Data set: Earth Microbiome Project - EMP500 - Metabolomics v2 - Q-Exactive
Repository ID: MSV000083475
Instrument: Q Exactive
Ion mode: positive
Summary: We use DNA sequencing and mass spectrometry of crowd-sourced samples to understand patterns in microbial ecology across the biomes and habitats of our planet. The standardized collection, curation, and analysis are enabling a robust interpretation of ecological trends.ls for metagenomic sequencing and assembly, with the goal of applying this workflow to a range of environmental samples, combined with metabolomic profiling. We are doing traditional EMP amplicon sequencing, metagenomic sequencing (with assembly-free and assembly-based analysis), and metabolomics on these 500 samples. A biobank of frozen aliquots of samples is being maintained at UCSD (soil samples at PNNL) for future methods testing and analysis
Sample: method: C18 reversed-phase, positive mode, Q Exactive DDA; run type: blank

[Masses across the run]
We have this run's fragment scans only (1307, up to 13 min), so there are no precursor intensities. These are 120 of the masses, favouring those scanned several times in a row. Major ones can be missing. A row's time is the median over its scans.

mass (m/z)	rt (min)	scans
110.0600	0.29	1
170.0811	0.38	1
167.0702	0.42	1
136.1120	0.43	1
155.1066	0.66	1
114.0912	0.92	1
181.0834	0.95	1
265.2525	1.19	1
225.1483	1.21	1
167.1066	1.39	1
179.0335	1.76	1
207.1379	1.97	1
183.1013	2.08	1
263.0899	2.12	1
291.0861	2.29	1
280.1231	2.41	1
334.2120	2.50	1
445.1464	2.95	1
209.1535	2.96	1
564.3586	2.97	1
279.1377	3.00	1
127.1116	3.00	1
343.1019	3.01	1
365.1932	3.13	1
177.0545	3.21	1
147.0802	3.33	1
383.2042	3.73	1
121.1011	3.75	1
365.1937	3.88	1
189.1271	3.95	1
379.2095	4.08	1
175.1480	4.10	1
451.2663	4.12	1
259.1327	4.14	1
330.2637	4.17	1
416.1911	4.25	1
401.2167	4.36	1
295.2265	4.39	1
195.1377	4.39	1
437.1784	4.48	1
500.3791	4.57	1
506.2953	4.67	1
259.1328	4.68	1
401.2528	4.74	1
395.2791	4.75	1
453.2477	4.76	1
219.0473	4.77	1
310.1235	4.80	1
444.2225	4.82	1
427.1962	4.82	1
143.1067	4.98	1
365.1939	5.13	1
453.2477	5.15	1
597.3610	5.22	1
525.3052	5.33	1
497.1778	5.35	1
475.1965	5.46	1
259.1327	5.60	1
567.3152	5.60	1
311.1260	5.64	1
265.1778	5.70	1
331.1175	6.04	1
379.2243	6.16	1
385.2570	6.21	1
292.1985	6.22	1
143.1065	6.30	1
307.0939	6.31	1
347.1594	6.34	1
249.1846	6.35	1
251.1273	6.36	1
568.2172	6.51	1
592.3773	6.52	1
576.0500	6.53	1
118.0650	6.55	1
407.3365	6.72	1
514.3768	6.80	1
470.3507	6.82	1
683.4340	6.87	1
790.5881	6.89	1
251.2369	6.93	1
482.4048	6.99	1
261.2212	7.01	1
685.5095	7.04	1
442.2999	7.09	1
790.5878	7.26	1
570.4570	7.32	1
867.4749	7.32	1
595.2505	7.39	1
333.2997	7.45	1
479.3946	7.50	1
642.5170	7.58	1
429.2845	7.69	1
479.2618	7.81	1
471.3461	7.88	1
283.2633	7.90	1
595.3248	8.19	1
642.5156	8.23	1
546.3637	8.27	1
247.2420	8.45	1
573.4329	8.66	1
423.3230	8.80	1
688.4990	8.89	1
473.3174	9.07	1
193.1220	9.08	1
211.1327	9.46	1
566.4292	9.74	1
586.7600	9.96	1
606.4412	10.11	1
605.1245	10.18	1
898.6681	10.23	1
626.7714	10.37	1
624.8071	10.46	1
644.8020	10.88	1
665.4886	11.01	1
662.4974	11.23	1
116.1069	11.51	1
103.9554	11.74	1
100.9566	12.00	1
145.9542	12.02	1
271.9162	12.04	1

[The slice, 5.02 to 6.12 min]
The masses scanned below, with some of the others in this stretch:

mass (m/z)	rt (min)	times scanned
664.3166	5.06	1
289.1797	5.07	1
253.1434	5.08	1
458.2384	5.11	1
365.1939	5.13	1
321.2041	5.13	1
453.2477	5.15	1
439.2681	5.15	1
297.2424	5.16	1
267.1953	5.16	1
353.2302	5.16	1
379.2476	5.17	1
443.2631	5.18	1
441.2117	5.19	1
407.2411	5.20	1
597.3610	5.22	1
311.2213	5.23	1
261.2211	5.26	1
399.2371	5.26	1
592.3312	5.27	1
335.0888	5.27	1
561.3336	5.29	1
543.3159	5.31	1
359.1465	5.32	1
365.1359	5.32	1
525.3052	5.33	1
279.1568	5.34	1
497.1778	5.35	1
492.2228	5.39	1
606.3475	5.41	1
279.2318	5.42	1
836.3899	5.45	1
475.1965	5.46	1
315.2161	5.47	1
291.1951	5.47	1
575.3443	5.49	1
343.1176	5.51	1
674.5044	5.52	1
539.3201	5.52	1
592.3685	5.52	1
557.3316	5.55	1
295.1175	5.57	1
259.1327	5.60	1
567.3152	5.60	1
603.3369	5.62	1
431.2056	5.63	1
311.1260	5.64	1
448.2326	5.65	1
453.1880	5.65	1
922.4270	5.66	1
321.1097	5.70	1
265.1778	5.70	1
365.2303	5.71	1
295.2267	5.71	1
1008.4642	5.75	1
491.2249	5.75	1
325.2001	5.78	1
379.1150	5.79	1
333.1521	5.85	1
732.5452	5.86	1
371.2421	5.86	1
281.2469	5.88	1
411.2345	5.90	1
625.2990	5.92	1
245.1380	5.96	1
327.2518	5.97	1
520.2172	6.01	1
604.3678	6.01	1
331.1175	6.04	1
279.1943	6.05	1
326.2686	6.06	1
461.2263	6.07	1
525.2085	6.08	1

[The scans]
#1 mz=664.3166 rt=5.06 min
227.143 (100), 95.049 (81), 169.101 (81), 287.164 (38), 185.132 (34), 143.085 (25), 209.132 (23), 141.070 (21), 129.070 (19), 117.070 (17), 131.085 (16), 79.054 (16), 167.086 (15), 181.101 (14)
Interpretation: Likely formula C30H46O15 ([M+NH4]+, ion C30H50NO15+).
Assigned peaks:
  287.164: C18H23O3+
  227.143: C16H19O+
  209.132: C16H17+
  185.132: C14H17+
  181.101: C14H13+
  169.101: C13H13+
  167.086: C13H11+
  143.085: C11H11+
  141.070: C11H9+
  131.085: C10H11+
  129.070: C10H9+
  117.070: C9H9+
  95.049: C6H7O+
  79.054: C6H7+

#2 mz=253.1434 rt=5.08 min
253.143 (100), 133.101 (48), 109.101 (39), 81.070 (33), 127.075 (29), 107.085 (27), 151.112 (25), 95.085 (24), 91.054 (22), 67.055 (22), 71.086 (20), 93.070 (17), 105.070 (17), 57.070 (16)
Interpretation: Composition C14H21O4+; not identified further.
Assigned peaks:
  253.143: C14H21O4+ precursor
  151.112: C10H15O+
  133.101: C10H13+
  127.075: C7H11O2+
  109.101: C8H13+
  107.085: C8H11+
  105.070: C8H9+
  95.085: C7H11+
  93.070: C7H9+
  91.054: C7H7+
  81.070: C6H9+
  71.086: C5H11+
  67.055: C5H7+
  57.070: C4H9+

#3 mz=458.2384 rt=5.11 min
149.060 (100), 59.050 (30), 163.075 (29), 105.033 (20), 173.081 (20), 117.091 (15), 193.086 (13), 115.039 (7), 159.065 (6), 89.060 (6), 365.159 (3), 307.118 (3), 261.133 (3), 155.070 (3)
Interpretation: Likely formula C22H32O9 ([M+NH4]+, ion C22H36NO9+). Class: Benzene and substituted derivatives.
Assigned peaks:
  193.086: C11H13O3+
  173.081: C8H13O4+
  163.075: C10H11O2+
  159.065: C7H11O4+
  149.060: C9H9O2+
  117.091: C6H13O2+
  115.039: C5H7O3+
  105.033: C7H5O+
  89.060: C4H9O2+
  59.050: C3H7O+

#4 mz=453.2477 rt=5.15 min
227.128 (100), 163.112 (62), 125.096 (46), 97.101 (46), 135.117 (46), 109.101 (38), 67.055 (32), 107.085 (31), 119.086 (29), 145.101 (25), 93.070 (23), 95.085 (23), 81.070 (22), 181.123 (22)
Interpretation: Composition C24H37O8+; not identified further. This ion alone may not settle the call.
Assigned peaks:
  227.128: C12H19O4+
  181.123: C11H17O2+
  163.112: C11H15O+
  145.101: C11H13+
  135.117: C10H15+
  125.096: C8H13O+
  119.086: C9H11+
  109.101: C8H13+
  107.085: C8H11+
  97.101: C7H13+
  95.085: C7H11+
  93.070: C7H9+
  81.070: C6H9+
  67.055: C5H7+

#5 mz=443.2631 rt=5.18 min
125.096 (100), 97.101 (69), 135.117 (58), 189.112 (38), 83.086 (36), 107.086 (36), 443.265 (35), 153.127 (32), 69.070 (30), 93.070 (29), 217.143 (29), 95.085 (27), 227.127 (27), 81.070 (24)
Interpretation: Composition C23H39O8+; not identified further.
Assigned peaks:
  443.265: C23H39O8+ precursor
  227.127: C12H19O4+
  217.143: C11H21O4+
  189.112: C9H17O4+
  153.127: C10H17O+
  135.117: C10H15+
  125.096: C8H13O+
  107.086: C8H11+
  97.101: C7H13+
  95.085: C7H11+
  93.070: C7H9+
  83.086: C6H11+
  81.070: C6H9+
  69.070: C5H9+

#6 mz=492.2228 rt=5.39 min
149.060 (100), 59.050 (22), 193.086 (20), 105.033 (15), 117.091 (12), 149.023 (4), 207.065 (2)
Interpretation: Likely formula C25H30O9 ([M+NH4]+, ion C25H34NO9+). Class: Benzene and substituted derivatives.
Assigned peaks:
  193.086: C11H13O3+
  149.060: C9H9O2+
  117.091: C6H13O2+
  105.033: C7H5O+
  59.050: C3H7O+

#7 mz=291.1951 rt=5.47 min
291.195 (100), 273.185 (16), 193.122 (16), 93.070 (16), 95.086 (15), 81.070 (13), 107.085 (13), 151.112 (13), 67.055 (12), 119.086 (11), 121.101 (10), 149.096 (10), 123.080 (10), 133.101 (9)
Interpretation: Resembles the [M+H-H2O]+ spectrum of FA 18:3;O (m/z 277.2162); the precursor differs by +O -H2. (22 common, 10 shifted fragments) That gives C18H27O3+. Treat the relationship as a lead only.
Assigned peaks:
  291.195: C18H27O3+ precursor
  273.185: C18H25O2+ loss of H2O
  193.122: C12H17O2+ loss of C6H10O
  151.112: C10H15O+
  149.096: C10H13O+
  133.101: C10H13+
  123.080: C8H11O+
  121.101: C9H13+
  119.086: C9H11+
  107.085: C8H11+
  95.086: C7H11+
  93.070: C7H9+
  81.070: C6H9+
  67.055: C5H7+

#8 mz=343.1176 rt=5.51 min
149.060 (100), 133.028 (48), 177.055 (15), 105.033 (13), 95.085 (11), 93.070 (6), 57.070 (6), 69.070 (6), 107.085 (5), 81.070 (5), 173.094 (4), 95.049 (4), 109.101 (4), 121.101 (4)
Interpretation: Composition C19H19O6+; not identified further.
Assigned peaks:
  177.055: C10H9O3+
  149.060: C9H9O2+
  133.028: C8H5O2+
  107.085: C8H11+
  105.033: C7H5O+
  95.085: C7H11+
  95.049: C6H7O+
  93.070: C7H9+
  81.070: C6H9+
  69.070: C5H9+
  57.070: C4H9+

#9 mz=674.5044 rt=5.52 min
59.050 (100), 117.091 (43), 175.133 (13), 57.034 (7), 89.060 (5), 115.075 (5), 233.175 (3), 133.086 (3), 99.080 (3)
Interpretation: PPG (11), CC(O)COC(C)COC(C)COC(C)COC(C)COC(C)COC(C)COC(C)COC(C)COC(C)COC(C)CO; C33H68O12, [M+NH4]+. No standard was run. Class: Organooxygen compounds.
Ranked candidates for C33H68O12 [M+NH4]+:
  PPG (11), CC(O)COC(C)COC(C)COC(C)COC(C)COC(C)COC(C)COC(C)COC(C)COC(C)COC(C)CO 0.94
  other 0.06
Assigned peaks:
  175.133: C9H19O3+
  117.091: C6H13O2+
  115.075: C6H11O2+
  89.060: C4H9O2+ (piece *COC(C)CO)
  59.050: C3H7O+
  57.034: C3H5O+

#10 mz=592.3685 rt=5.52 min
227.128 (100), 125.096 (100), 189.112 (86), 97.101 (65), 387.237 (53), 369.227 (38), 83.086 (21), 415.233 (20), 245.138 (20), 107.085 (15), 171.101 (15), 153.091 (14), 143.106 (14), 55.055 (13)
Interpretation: Likely formula C29H50O11 ([M+NH4]+, ion C29H54NO11+).
Assigned peaks:
  415.233: C21H35O8+
  387.237: C20H35O7+
  369.227: C20H33O6+
  245.138: C12H21O5+
  227.128: C12H19O4+
  189.112: C9H17O4+
  171.101: C9H15O3+
  153.091: C9H13O2+
  143.106: C8H15O2+
  125.096: C8H13O+
  107.085: C8H11+
  97.101: C7H13+
  83.086: C6H11+
  55.055: C4H7+

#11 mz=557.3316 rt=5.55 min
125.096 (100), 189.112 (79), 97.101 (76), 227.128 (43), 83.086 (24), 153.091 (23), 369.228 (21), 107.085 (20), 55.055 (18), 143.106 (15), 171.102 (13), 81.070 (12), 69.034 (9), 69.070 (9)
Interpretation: Elutes with scan 10, and the two masses fit one molecule, C29H50O11, as [M+NH4]+ there and [M+H-H2O]+ here. That would make the ion C29H49O10+.
Assigned peaks:
  369.228: C20H33O6+
  227.128: C12H19O4+
  189.112: C9H17O4+
  171.102: C9H15O3+
  153.091: C9H13O2+
  143.106: C8H15O2+
  125.096: C8H13O+
  107.085: C8H11+
  97.101: C7H13+
  83.086: C6H11+
  81.070: C6H9+
  69.070: C5H9+
  69.034: C4H5O+
  55.055: C4H7+

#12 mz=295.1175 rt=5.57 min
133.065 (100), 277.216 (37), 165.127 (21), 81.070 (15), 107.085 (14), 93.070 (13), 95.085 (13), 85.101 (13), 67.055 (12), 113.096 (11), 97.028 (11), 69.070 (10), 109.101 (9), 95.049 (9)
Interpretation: Composition C15H19O6+; not identified further.
Assigned peaks:
  165.127: C11H17O+
  133.065: C9H9O+
  113.096: C7H13O+
  109.101: C8H13+
  107.085: C8H11+
  97.028: C5H5O2+
  95.085: C7H11+
  95.049: C6H7O+
  93.070: C7H9+
  85.101: C6H13+
  81.070: C6H9+
  69.070: C5H9+
  67.055: C5H7+

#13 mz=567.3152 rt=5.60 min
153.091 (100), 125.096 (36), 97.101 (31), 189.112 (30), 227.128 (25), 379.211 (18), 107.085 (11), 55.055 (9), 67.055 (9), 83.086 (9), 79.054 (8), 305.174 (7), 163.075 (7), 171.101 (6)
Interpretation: Best ion formula, uncertain: C30H47O10+. This ion alone may not settle the call.
Assigned peaks:
  379.211: C21H31O6+
  305.174: C18H25O4+
  227.128: C12H19O4+
  189.112: C9H17O4+
  171.101: C9H15O3+
  163.075: C10H11O2+
  153.091: C9H13O2+
  125.096: C8H13O+
  107.085: C8H11+
  97.101: C7H13+
  83.086: C6H11+
  79.054: C6H7+
  67.055: C5H7+
  55.055: C4H7+

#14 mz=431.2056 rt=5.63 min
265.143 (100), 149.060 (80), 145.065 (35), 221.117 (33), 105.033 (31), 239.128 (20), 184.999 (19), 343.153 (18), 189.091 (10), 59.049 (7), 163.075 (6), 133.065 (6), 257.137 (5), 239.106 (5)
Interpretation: Composition C24H31O7+; not identified further. This ion alone may not settle the call.
Assigned peaks:
  343.153: C20H23O5+ loss of C4H8O2
  265.143: C15H21O4+
  257.137: C13H21O5+
  239.128: C13H19O4+
  239.106: C16H15O2+
  221.117: C13H17O3+
  189.091: C12H13O2+
  163.075: C10H11O2+
  149.060: C9H9O2+
  145.065: C10H9O+
  133.065: C9H9O+
  105.033: C7H5O+
  59.049: C3H7O+

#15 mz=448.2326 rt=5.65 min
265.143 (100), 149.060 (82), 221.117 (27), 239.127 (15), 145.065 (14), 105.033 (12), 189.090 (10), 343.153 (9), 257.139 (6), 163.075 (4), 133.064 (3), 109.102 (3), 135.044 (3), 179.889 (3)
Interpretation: Likely formula C24H30O7 ([M+NH4]+, ion C24H34NO7+).
Assigned peaks:
  343.153: C20H23O5+
  265.143: C15H21O4+
  257.139: C13H21O5+
  239.127: C13H19O4+
  221.117: C13H17O3+
  189.090: C12H13O2+
  149.060: C9H9O2+
  145.065: C10H9O+
  105.033: C7H5O+

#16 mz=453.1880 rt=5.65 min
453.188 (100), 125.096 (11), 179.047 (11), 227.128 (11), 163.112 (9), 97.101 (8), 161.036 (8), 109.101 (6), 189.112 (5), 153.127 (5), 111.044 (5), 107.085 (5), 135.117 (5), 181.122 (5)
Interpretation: Appears at about the same time as scan 15, and the two masses fit one molecule, C24H30O7, as [M+NH4]+ there and [M+Na]+ here. The ion is then C24H30NaO7+.
Assigned peaks:
  453.188: C24H30NaO7+ precursor
  227.128: C12H19O4+
  189.112: C9H17O4+
  181.122: C11H17O2+
  179.047: C11H8NaO+
  163.112: C11H15O+
  153.127: C10H17O+
  135.117: C10H15+
  125.096: C8H13O+
  111.044: C6H7O2+
  109.101: C8H13+
  107.085: C8H11+
  97.101: C7H13+

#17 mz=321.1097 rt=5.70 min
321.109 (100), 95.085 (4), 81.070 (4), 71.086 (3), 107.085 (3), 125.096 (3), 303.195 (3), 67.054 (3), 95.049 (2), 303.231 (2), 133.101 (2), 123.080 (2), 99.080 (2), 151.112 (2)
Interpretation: Best ion formula, uncertain: C15H22KO5+.
Assigned peaks:
  321.109: C15H22KO5+ precursor
  151.112: C10H15O+
  133.101: C10H13+
  125.096: C8H13O+
  123.080: C8H11O+
  107.085: C8H11+
  99.080: C6H11O+
  95.085: C7H11+
  95.049: C6H7O+
  81.070: C6H9+
  71.086: C5H11+
  67.054: C5H7+

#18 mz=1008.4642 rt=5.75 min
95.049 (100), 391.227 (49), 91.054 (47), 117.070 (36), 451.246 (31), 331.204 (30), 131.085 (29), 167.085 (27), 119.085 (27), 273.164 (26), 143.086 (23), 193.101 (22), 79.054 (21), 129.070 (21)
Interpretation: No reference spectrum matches. No formula scored well. Low-mass fragments fit 143.086 C11H11+, 131.085 C10H11+, 129.070 C10H9+, 119.085 C9H11+, 117.070 C9H9+, 95.049 C6H7O+, 91.054 C7H7+, 79.054 C6H7+. Commonly read as 91.054 (benzyl or tropylium), though other structures fit.

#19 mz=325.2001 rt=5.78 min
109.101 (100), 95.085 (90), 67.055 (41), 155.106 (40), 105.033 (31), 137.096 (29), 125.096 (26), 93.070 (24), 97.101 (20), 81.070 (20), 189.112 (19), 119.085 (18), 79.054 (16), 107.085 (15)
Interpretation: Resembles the [M+H-H2O]+ spectrum of FA 18:3;O2 (m/z 293.2111); the precursor differs by +O2. (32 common, 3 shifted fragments) Ion formula C18H29O5+. The formula is firmer than the structure.
Assigned peaks:
  155.106: C9H15O2+
  137.096: C9H13O+
  125.096: C8H13O+
  119.085: C9H11+
  109.101: C8H13+
  107.085: C8H11+
  97.101: C7H13+
  95.085: C7H11+
  93.070: C7H9+
  81.070: C6H9+
  79.054: C6H7+
  67.055: C5H7+

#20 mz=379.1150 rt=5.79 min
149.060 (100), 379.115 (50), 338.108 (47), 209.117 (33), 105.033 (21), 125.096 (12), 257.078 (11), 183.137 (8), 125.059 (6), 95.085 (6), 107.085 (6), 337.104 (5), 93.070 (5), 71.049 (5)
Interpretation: Best ion formula, uncertain: C20H20NaO6+. The call may need more than this one scan.
Assigned peaks:
  379.115: C20H20NaO6+ precursor
  337.104: C18H18NaO5+ loss of C2H2O
  257.078: C13H14NaO4+
  209.117: C12H17O3+
  149.060: C9H9O2+
  125.096: C8H13O+
  125.059: C7H9O2+
  107.085: C8H11+
  105.033: C7H5O+
  95.085: C7H11+
  93.070: C7H9+
  71.049: C4H7O+

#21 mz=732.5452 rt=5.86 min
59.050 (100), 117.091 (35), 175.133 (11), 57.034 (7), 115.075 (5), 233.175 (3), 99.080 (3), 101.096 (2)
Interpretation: PPG (12), CC(O)COC(C)COC(C)COC(C)COC(C)COC(C)COC(C)COC(C)COC(C)COC(C)COC(C)COC(C)CO; C36H74O13, [M+NH4]+. No standard was run. Class: Organooxygen compounds.
Ranked candidates for C36H74O13 [M+NH4]+:
  PPG (12), CC(O)COC(C)COC(C)COC(C)COC(C)COC(C)COC(C)COC(C)COC(C)COC(C)COC(C)COC(C)CO 0.95
  other 0.05
Assigned peaks:
  175.133: C9H19O3+
  117.091: C6H13O2+
  115.075: C6H11O2+
  59.050: C3H7O+
  57.034: C3H5O+

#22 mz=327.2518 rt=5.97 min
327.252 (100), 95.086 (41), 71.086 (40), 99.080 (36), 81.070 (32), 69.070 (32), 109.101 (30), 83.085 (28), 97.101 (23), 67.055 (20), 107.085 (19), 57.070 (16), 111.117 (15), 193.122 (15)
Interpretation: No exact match. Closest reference: MG 16:1 ([M+H]+ 329.2686), shifted by -2.0157 (-H2). 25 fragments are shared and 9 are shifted. Ion C19H35O4+, neutral C19H34O4. The link is tentative.
Assigned peaks:
  327.252: C19H35O4+ precursor
  111.117: C8H15+
  109.101: C8H13+
  107.085: C8H11+
  97.101: C7H13+
  95.086: C7H11+
  83.085: C6H11+
  81.070: C6H9+
  71.086: C5H11+
  69.070: C5H9+
  67.055: C5H7+
  57.070: C4H9+

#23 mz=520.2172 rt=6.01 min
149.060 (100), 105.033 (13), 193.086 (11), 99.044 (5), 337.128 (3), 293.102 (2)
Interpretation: Likely formula C26H30O10 ([M+NH4]+, ion C26H34NO10+). Class: Benzene and substituted derivatives.
Ranked candidates for C26H30O10 [M+NH4]+:
  O=C(CCC(=O)OCCOCCOC(=O)c1ccccc1)OCCOCCOC(=O)c1ccccc1 (in silico) 0.23
  other 0.77
Assigned peaks:
  193.086: C11H13O3+
  149.060: C9H9O2+
  105.033: C7H5O+
  99.044: C5H7O2+

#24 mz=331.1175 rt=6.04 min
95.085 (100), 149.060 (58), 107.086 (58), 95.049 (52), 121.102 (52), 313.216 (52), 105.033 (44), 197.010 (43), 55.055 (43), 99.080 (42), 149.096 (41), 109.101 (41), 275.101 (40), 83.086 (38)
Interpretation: Best ion formula, uncertain: C18H19O6+.
Assigned peaks:
  149.096: C10H13O+
  149.060: C9H9O2+
  121.102: C9H13+
  109.101: C8H13+
  107.086: C8H11+
  105.033: C7H5O+
  99.080: C6H11O+
  95.085: C7H11+
  95.049: C6H7O+
  83.086: C6H11+
  55.055: C4H7+

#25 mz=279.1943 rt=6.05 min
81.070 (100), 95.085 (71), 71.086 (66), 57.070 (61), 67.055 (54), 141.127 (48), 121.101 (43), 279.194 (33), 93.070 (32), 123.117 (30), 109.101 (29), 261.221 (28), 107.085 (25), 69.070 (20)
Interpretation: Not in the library, but it fragments like FA 18:3;O offset by -16.0313 = -CH4. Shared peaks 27, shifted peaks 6. That gives C17H26O3 ([M+H]+). The link is tentative.
Assigned peaks:
  279.194: C17H27O3+ precursor
  123.117: C9H15+
  121.101: C9H13+
  109.101: C8H13+
  107.085: C8H11+
  95.085: C7H11+
  93.070: C7H9+
  81.070: C6H9+
  71.086: C5H11+
  69.070: C5H9+
  67.055: C5H7+
  57.070: C4H9+

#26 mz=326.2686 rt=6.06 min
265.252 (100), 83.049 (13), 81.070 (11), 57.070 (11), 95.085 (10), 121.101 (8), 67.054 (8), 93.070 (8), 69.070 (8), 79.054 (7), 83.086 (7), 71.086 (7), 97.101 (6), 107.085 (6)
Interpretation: Composition C19H36NO3+; not identified further.
Assigned peaks:
  265.252: C18H33O+ loss of CH3NO2
  121.101: C9H13+
  107.085: C8H11+
  97.101: C7H13+
  95.085: C7H11+
  93.070: C7H9+
  83.086: C6H11+
  83.049: C5H7O+
  81.070: C6H9+
  79.054: C6H7+
  71.086: C5H11+
  69.070: C5H9+
  67.054: C5H7+
  57.070: C4H9+

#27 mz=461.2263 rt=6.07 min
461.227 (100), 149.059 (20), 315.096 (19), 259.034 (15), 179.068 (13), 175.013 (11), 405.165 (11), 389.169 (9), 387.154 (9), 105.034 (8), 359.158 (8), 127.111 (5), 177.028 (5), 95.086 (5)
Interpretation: Likely formula C20H39O8P ([M+Na]+, ion C20H39NaO8P+). This ion alone may not settle the call.
Assigned peaks:
  461.227: C20H39NaO8P+ precursor
  405.165: C16H31NaO8P+ loss of C4H8
  389.169: C16H31NaO7P+ loss of C4H8O
  387.154: C16H29NaO7P+ loss of C4H10O
  359.158: C15H29NaO6P+
  315.096: C12H21NaO6P+
  259.034: C8H13NaO6P+
  179.068: C8H12NaO3+
  177.028: C4H11NaO4P+
  175.013: C4H9NaO4P+
  149.059: C9H9O2+
  127.111: C8H15O+
  105.034: C7H5O+
  95.086: C7H11+

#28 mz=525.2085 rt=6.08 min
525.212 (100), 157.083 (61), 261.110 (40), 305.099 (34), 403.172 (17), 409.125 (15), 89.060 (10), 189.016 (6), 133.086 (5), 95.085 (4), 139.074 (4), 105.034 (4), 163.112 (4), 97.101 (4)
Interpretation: Likely formula C27H34O9 ([M+Na]+, ion C27H34NaO9+). Class: Benzene and substituted derivatives.
Assigned peaks:
  525.212: C27H34NaO9+ precursor
  409.125: C21H22NaO7+
  403.172: C20H28NaO7+
  305.099: C14H18NaO6+
  261.110: C13H18NaO4+
  189.016: C8H6NaO4+
  163.112: C11H15O+
  157.083: C6H14NaO3+
  139.074: C6H12NaO2+
  133.086: C6H13O3+
  105.034: C7H5O+
  97.101: C7H13+
  95.085: C7H11+
  89.060: C4H9O2+

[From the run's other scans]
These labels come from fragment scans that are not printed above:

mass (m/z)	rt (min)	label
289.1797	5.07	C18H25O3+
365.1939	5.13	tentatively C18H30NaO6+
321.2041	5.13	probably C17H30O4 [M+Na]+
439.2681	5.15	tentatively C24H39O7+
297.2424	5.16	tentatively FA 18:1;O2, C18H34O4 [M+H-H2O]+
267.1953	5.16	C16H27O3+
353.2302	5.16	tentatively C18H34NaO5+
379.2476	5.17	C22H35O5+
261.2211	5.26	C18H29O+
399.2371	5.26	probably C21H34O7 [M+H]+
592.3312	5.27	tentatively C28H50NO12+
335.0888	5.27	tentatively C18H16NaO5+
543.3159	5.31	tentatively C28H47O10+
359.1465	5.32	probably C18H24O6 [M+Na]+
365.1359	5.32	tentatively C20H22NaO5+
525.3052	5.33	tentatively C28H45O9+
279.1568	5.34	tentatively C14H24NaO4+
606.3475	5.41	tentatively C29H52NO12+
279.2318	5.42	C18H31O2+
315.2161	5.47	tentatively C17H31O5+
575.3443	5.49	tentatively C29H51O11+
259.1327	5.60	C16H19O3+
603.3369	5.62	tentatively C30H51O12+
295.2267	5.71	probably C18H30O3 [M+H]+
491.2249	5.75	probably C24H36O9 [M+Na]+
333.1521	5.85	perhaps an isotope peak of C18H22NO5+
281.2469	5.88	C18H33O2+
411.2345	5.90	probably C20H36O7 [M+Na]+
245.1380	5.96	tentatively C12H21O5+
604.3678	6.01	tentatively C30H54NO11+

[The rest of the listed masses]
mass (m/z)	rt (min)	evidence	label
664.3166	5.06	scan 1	probably C30H46O15 [M+NH4]+
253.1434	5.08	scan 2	C14H21O4+
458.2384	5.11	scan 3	probably C22H32O9 [M+NH4]+
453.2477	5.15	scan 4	probably C24H37O8+
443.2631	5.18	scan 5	C23H39O8+
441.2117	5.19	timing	probably [M+H]+ of the molecule that gives 458.2384 (C22H32O9)
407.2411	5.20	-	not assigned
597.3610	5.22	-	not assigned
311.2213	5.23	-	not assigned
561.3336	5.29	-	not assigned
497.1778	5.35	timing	probably [M+Na]+ of the molecule that gives 492.2228 (C25H30O9)
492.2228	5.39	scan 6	probably C25H30O9 [M+NH4]+
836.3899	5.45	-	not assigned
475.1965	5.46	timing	probably [M+H]+ of the molecule that gives 492.2228 (C25H30O9)
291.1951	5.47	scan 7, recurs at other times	C18H27O3+ (perhaps background, or a peak's tail)
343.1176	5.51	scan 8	C19H19O6+
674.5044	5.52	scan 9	PPG (11), C33H68O12 [M+NH4]+, usually a lab contaminant
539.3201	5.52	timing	probably [M+H-2H2O]+ of the molecule that gives 592.3685 (C29H50O11)
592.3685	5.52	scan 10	probably C29H50O11 [M+NH4]+
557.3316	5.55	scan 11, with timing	probably [M+H-H2O]+ of the molecule that gives 592.3685 (C29H50O11)
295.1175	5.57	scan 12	C15H19O6+
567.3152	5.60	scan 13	tentatively C30H47O10+
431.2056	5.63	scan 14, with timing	probably [M+H]+ of the molecule that gives 448.2326 (C24H30O7)
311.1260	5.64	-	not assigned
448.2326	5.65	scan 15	probably C24H30O7 [M+NH4]+
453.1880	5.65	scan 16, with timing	probably [M+Na]+ of the molecule that gives 448.2326 (C24H30O7)
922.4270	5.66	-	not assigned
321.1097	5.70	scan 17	tentatively C15H22KO5+
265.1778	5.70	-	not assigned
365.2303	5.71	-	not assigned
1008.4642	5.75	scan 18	not assigned
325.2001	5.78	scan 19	C18H29O5+
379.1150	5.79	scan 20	tentatively C20H20NaO6+
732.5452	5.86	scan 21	PPG (12), C36H74O13 [M+NH4]+, usually a lab contaminant
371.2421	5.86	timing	probably [M+H-H2O]+ of the molecule that gives 411.2345 (C20H36O7)
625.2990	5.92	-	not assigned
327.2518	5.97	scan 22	probably C19H34O4 [M+H]+
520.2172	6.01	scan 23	probably C26H30O10 [M+NH4]+
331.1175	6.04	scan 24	tentatively C18H19O6+
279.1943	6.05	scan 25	probably C17H26O3 [M+H]+
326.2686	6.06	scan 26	C19H36NO3+
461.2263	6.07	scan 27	probably C20H39O8P [M+Na]+
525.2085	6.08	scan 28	probably C27H34O9 [M+Na]+

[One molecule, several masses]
- At 5.11 min, 2 masses probably come from one molecule, C22H32O9: 458.2384 [M+NH4]+ and 441.2117 [M+H]+.
- At 5.39 min, 3 masses probably come from one molecule, C25H30O9: 492.2228 [M+NH4]+, 475.1965 [M+H]+ and 497.1778 [M+Na]+.
- At 5.52 min, 3 masses probably come from one molecule, C29H50O11: 592.3685 [M+NH4]+, 557.3316 [M+H-H2O]+ and 539.3201 [M+H-2H2O]+.
- At 5.65 min, 3 masses probably come from one molecule, C24H30O7: 448.2326 [M+NH4]+, 431.2056 [M+H]+ and 453.1880 [M+Na]+.
- At 5.90 min, 2 masses probably come from one molecule, C20H36O7: 411.2345 [M+Na]+ and 371.2421 [M+H-H2O]+.